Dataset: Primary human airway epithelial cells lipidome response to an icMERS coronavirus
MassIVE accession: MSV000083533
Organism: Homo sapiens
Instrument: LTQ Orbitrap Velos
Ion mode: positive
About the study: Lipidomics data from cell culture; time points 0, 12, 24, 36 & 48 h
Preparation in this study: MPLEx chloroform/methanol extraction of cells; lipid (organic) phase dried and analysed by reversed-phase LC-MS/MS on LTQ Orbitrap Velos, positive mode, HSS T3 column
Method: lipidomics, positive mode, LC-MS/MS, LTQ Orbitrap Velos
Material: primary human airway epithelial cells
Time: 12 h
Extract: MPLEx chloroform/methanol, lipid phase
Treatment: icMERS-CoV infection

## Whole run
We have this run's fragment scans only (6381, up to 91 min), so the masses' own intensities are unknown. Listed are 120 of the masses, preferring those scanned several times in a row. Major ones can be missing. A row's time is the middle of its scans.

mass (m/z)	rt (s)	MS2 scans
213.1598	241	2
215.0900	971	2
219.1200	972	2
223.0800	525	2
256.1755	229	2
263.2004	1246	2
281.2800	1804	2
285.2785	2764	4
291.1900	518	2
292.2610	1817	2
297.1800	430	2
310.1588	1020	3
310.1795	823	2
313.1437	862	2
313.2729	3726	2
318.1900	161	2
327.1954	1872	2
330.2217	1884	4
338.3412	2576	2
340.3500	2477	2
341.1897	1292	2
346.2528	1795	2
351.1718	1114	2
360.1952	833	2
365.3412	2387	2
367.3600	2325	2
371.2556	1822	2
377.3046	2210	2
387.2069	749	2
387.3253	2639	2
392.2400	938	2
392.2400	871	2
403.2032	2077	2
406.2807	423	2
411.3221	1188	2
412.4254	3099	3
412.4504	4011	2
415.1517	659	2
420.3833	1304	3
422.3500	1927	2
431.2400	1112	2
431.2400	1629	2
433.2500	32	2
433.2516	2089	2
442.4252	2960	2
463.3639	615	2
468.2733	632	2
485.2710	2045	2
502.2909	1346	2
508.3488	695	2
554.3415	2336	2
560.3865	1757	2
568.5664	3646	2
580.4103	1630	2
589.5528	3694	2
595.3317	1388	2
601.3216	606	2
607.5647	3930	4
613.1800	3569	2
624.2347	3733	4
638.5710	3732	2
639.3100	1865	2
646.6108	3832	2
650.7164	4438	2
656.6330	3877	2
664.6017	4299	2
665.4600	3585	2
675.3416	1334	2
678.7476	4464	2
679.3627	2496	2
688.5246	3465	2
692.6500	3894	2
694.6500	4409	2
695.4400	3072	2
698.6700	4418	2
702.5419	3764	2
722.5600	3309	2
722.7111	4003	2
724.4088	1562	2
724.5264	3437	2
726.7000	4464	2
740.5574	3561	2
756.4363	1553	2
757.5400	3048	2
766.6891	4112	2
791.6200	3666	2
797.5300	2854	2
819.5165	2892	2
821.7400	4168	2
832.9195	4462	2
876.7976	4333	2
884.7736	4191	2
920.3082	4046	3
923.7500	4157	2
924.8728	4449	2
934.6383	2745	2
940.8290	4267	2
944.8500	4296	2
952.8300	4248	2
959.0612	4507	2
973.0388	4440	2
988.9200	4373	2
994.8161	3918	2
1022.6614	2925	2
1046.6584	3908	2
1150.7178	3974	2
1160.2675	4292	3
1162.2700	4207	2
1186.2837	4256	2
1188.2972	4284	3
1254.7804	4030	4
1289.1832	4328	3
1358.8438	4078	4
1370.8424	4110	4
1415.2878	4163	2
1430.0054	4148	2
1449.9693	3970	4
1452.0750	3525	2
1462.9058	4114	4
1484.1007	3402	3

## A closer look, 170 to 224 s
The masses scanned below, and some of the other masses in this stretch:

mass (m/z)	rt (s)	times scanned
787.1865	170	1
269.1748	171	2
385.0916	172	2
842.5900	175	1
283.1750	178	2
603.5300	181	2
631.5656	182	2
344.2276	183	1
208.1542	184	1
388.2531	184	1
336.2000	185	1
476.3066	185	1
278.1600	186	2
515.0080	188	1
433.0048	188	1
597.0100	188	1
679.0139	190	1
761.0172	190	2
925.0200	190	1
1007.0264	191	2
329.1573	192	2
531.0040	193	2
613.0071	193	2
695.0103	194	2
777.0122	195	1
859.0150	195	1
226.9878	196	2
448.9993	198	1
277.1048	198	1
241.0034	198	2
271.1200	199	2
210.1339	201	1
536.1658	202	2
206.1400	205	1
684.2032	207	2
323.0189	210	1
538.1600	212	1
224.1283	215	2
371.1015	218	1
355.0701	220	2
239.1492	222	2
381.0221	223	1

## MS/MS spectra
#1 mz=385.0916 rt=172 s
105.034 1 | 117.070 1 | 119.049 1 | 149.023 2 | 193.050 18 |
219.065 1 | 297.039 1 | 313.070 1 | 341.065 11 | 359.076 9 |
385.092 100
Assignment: Best ion formula, uncertain: C20H17O8+. Estimated probability 0.87.
Peak formulas, by exact mass: 105.034 = C7H5O+; 149.023 = C8H5O3+; 193.050 = C10H9O4+; 219.065 = C12H11O4+; 297.039 = C16H9O6+ (loss of C4H8O2); 313.070 = C17H13O6+ (loss of C3H4O2); 341.065 = C18H13O7+ (loss of C2H4O); 359.076 = C18H15O8+ (loss of C2H2); 385.092 = C20H17O8+ (precursor)

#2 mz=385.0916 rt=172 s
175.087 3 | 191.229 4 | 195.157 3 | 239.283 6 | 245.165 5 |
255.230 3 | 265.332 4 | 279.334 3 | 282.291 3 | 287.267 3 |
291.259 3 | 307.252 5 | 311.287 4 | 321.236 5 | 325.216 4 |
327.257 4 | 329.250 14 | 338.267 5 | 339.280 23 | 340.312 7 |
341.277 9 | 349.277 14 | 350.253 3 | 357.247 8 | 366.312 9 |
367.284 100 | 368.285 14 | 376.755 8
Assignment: Best ion formula, uncertain: C20H17O8+. This scan alone may not settle the call.

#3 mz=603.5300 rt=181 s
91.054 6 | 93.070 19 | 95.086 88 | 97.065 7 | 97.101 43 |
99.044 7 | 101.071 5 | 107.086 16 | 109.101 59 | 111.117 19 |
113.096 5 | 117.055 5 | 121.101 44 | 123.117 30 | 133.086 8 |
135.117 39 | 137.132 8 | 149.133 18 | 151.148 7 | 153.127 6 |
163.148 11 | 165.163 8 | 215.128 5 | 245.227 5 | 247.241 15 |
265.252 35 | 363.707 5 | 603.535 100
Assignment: Best ion formula, uncertain: C39H71O4+. This scan alone may not settle the call. Estimated probability 0.50.
Peak formulas, by exact mass: 91.054 = C7H7+; 93.070 = C7H9+; 95.086 = C7H11+; 97.065 = C6H9O+; 97.101 = C7H13+; 99.044 = C5H7O2+; 107.086 = C8H11+; 109.101 = C8H13+; 111.117 = C8H15+; 113.096 = C7H13O+; 117.055 = C5H9O3+; 121.101 = C9H13+; 123.117 = C9H15+; 135.117 = C10H15+; 137.132 = C10H17+; 149.133 = C11H17+; 151.148 = C11H19+; 153.127 = C10H17O+; 163.148 = C12H19+; 165.163 = C12H21+; 215.128 = C11H19O4+; 245.227 = C18H29+; 247.241 = C18H31+; 265.252 = C18H33O+; 603.535 = C39H71O4+ (precursor)

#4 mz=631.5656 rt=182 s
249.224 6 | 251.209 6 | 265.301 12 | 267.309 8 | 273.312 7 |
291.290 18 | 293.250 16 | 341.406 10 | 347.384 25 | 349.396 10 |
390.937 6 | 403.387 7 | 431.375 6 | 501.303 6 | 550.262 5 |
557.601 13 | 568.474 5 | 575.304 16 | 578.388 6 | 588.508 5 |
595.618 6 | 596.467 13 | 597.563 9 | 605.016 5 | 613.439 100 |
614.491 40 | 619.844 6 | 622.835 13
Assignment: Composition C41H75O4+; not identified further. This scan alone may not settle the call. Much of the strong signal is not assigned to this ion.

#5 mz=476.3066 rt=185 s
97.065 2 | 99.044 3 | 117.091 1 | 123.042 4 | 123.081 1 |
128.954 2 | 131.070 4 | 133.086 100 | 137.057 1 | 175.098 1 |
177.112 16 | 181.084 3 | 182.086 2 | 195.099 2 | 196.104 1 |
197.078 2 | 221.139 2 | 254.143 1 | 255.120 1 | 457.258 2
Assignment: [M+NH4]+ of C20H42O11; probably decaethylene glycol, OCCOCCOCCOCCOCCOCCOCCOCCOCCOCCO or a near isomer. Estimated probability 0.89.
Peak formulas, by exact mass: 131.070 = C6H11O3+; 133.086 = C6H13O3+; 177.112 = C8H17O4+
Ranked candidates for C20H42O11 [M+NH4]+: decaethylene glycol, OCCOCCOCCOCCOCCOCCOCCOCCOCCOCCO: 0.41; other: 0.59

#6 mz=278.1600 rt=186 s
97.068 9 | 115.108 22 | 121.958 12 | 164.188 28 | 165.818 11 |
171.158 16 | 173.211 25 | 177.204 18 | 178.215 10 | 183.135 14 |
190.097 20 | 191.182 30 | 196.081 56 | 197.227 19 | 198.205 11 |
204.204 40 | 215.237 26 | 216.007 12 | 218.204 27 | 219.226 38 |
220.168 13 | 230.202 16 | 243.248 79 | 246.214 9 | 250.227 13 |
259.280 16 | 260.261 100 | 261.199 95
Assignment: No formula scored well. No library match.

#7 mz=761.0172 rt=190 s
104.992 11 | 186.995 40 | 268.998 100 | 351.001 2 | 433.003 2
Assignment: Probably not a sample metabolite as such: salt cluster ion, C18H27O18Na10+. Estimated probability 0.85.

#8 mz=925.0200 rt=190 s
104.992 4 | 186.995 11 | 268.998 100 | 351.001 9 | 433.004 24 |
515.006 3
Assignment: Probably not a sample metabolite as such: salt cluster ion, C22H33O22Na12+. Estimated probability 0.86.

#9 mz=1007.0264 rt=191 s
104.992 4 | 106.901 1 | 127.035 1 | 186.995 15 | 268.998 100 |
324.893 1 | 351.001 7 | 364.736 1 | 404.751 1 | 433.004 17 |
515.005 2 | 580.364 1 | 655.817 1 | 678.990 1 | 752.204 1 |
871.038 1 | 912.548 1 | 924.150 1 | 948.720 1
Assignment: Probably not a sample metabolite as such: salt cluster ion, C24H36O24Na13+. Estimated probability 0.54.

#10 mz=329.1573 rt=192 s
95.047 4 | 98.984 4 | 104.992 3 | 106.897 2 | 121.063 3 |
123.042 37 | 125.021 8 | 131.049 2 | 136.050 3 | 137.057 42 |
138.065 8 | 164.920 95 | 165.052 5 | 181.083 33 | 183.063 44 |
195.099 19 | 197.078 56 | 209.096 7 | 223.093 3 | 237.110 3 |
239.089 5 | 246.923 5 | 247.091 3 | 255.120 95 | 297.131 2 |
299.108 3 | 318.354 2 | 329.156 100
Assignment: Likely formula C14H26O7 ([M+Na]+, ion C14H26NaO7+). This scan alone may not settle the call. Estimated probability 0.74.
Peak formulas, by exact mass: 95.047 = C4H8NaO+; 123.042 = C5H8NaO2+; 125.021 = C4H6NaO3+; 137.057 = C6H10NaO2+; 165.052 = C7H10NaO3+; 181.083 = C8H14NaO3+; 183.063 = C7H12NaO4+; 195.099 = C9H16NaO3+; 197.078 = C8H14NaO4+; 239.089 = C10H16NaO5+ (loss of C4H10O2); 255.120 = C11H20NaO5+ (loss of C3H6O2); 329.156 = C14H26NaO7+ (precursor)

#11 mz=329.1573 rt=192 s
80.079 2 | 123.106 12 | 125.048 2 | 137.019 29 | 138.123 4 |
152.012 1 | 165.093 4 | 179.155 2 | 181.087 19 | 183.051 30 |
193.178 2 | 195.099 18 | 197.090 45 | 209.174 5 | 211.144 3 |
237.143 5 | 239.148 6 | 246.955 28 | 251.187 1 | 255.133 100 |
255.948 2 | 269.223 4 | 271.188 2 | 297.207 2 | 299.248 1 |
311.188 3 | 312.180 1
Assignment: Best ion formula, uncertain: C14H26NaO7+. This scan alone may not settle the call. Much of the strong signal is not assigned to this ion.

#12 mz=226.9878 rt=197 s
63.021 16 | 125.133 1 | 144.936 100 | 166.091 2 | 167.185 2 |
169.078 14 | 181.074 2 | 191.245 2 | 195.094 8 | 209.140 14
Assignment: Probably not a sample metabolite as such: salt cluster ion, C4H7O5Na4+. This scan alone may not settle the call. Estimated probability 0.95.

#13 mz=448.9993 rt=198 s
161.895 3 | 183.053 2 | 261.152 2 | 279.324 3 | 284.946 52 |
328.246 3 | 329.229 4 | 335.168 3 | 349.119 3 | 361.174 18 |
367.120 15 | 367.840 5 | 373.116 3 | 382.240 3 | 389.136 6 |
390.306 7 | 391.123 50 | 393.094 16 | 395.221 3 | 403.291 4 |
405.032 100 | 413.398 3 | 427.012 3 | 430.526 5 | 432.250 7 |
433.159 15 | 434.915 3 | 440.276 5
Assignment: Likely inorganic or metal-containing ion. This scan alone may not settle the call. Estimated probability 0.71.

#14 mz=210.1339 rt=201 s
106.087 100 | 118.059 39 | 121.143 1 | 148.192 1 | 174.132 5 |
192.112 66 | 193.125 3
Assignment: Best ion formula, uncertain: C8H20NO5+. This scan alone may not settle the call. Much of the strong signal is not assigned to this ion.

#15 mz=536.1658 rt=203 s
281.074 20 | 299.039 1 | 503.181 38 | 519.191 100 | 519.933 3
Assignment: Likely siloxane background ion. This scan alone may not settle the call. Estimated probability 0.93.

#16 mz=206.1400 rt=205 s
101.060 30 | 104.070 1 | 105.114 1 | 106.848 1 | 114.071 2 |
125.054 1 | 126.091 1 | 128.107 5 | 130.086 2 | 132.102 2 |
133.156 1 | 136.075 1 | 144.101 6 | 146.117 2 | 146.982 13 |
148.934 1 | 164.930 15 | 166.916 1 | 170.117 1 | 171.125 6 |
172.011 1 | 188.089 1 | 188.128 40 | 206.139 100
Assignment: Likely formula C9H19NO4 ([M+H]+, ion C9H20NO4+). Estimated probability 0.71.
Peak formulas, by exact mass: 101.060 = C5H9O2+; 128.107 = C7H14NO+ (loss of C2H6O3); 130.086 = C6H12NO2+ (loss of C3H8O2); 132.102 = C6H14NO2+ (loss of C3H6O2); 144.101 = C7H14NO2+ (loss of C2H6O2); 146.117 = C7H16NO2+ (loss of C2H4O2); 188.128 = C9H18NO3+ (loss of H2O); 206.139 = C9H20NO4+ (precursor)
Ranked candidates for C9H19NO4 [M+H]+: 2-(hydroxymethyl)-6-propylpiperidine-3,4,5-triol, CCCC1NC(CO)C(O)C(O)C1O: 0.15; Dexpanthenol, CC(C)(CO)C(O)C(=O)NCCCO: 0.04; 2-propylazepane-3,4,5,6-tetrol, CCCC1NCC(O)C(O)C(O)C1O: 0.04; other: 0.77

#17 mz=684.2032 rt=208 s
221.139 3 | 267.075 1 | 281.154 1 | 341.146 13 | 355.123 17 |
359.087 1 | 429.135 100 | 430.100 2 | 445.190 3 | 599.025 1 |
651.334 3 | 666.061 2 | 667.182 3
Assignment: Likely siloxane background ion. This scan alone may not settle the call. Estimated probability 0.93.

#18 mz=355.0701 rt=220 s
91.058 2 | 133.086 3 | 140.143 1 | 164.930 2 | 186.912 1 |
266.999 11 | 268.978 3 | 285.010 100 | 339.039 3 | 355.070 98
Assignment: Likely siloxane background ion. Estimated probability 0.95.

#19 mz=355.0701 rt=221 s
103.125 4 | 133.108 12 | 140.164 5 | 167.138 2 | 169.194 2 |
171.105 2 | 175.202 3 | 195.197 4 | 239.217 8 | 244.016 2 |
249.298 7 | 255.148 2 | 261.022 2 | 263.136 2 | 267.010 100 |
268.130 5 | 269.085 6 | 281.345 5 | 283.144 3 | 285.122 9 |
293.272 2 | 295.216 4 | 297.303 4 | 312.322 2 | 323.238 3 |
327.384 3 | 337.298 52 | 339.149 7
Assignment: Likely siloxane background ion. This scan alone may not settle the call. Estimated probability 0.93.

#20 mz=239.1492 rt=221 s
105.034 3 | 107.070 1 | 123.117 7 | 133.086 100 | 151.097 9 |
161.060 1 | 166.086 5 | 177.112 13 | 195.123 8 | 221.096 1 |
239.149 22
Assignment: [M+H]+ of C10H22O6; best candidate, uncertain: pentaethylene glycol, OCCOCCOCCOCCOCCO. Estimated probability 0.70.
Peak formulas, by exact mass: 123.117 = C9H15+; 133.086 = C6H13O3+; 151.097 = C6H15O4+ (loss of C4H8O2); 177.112 = C8H17O4+ (loss of C2H6O2); 195.123 = C8H19O5+ (loss of C2H4O); 239.149 = C10H23O6+ (precursor)
Ranked candidates for C10H22O6 [M+H]+: pentaethylene glycol, OCCOCCOCCOCCOCCO: 0.70; other: 0.30

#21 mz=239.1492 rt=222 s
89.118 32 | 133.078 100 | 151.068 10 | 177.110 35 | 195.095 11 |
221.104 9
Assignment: Composition C10H23O6+; not identified further. This scan alone may not settle the call. Much of the strong signal is not assigned to this ion.

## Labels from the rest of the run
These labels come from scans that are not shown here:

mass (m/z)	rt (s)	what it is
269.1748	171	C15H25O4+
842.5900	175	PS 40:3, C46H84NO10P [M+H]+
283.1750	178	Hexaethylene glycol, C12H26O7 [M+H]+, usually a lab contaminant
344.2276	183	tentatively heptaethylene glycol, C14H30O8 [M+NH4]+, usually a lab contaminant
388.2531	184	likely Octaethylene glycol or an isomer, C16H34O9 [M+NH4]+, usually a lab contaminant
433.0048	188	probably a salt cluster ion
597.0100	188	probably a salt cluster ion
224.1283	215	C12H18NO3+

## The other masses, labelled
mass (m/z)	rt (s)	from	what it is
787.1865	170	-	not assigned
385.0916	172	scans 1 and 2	tentatively C20H17O8+
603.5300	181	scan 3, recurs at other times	tentatively C39H71O4+ (perhaps background, or a peak's tail)
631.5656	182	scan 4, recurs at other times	probably C41H75O4+ (the spectrum may be mixed) (perhaps background, or a peak's tail)
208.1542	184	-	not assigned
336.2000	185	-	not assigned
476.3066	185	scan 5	likely decaethylene glycol or an isomer, C20H42O11 [M+NH4]+, usually a lab contaminant
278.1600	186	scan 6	not assigned
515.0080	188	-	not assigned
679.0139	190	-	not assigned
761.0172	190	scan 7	probably a salt cluster ion
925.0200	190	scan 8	probably a salt cluster ion
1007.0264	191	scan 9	probably a salt cluster ion
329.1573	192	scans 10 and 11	probably C14H26O7 [M+Na]+
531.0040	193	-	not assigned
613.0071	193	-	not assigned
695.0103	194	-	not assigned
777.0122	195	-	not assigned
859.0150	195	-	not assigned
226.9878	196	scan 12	probably a salt cluster ion
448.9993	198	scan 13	probably an inorganic or metal-containing ion
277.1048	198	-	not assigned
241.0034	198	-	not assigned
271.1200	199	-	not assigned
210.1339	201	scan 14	tentatively C8H20NO5+ (the spectrum may be mixed)
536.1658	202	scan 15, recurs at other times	probably a siloxane background ion (perhaps background, or a peak's tail)
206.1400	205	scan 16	probably C9H19NO4 [M+H]+
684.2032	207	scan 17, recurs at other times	probably a siloxane background ion (perhaps background, or a peak's tail)
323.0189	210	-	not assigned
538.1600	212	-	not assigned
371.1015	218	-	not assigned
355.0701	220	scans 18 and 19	probably a siloxane background ion
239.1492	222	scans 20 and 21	tentatively pentaethylene glycol, C10H22O6 [M+H]+, usually a lab contaminant
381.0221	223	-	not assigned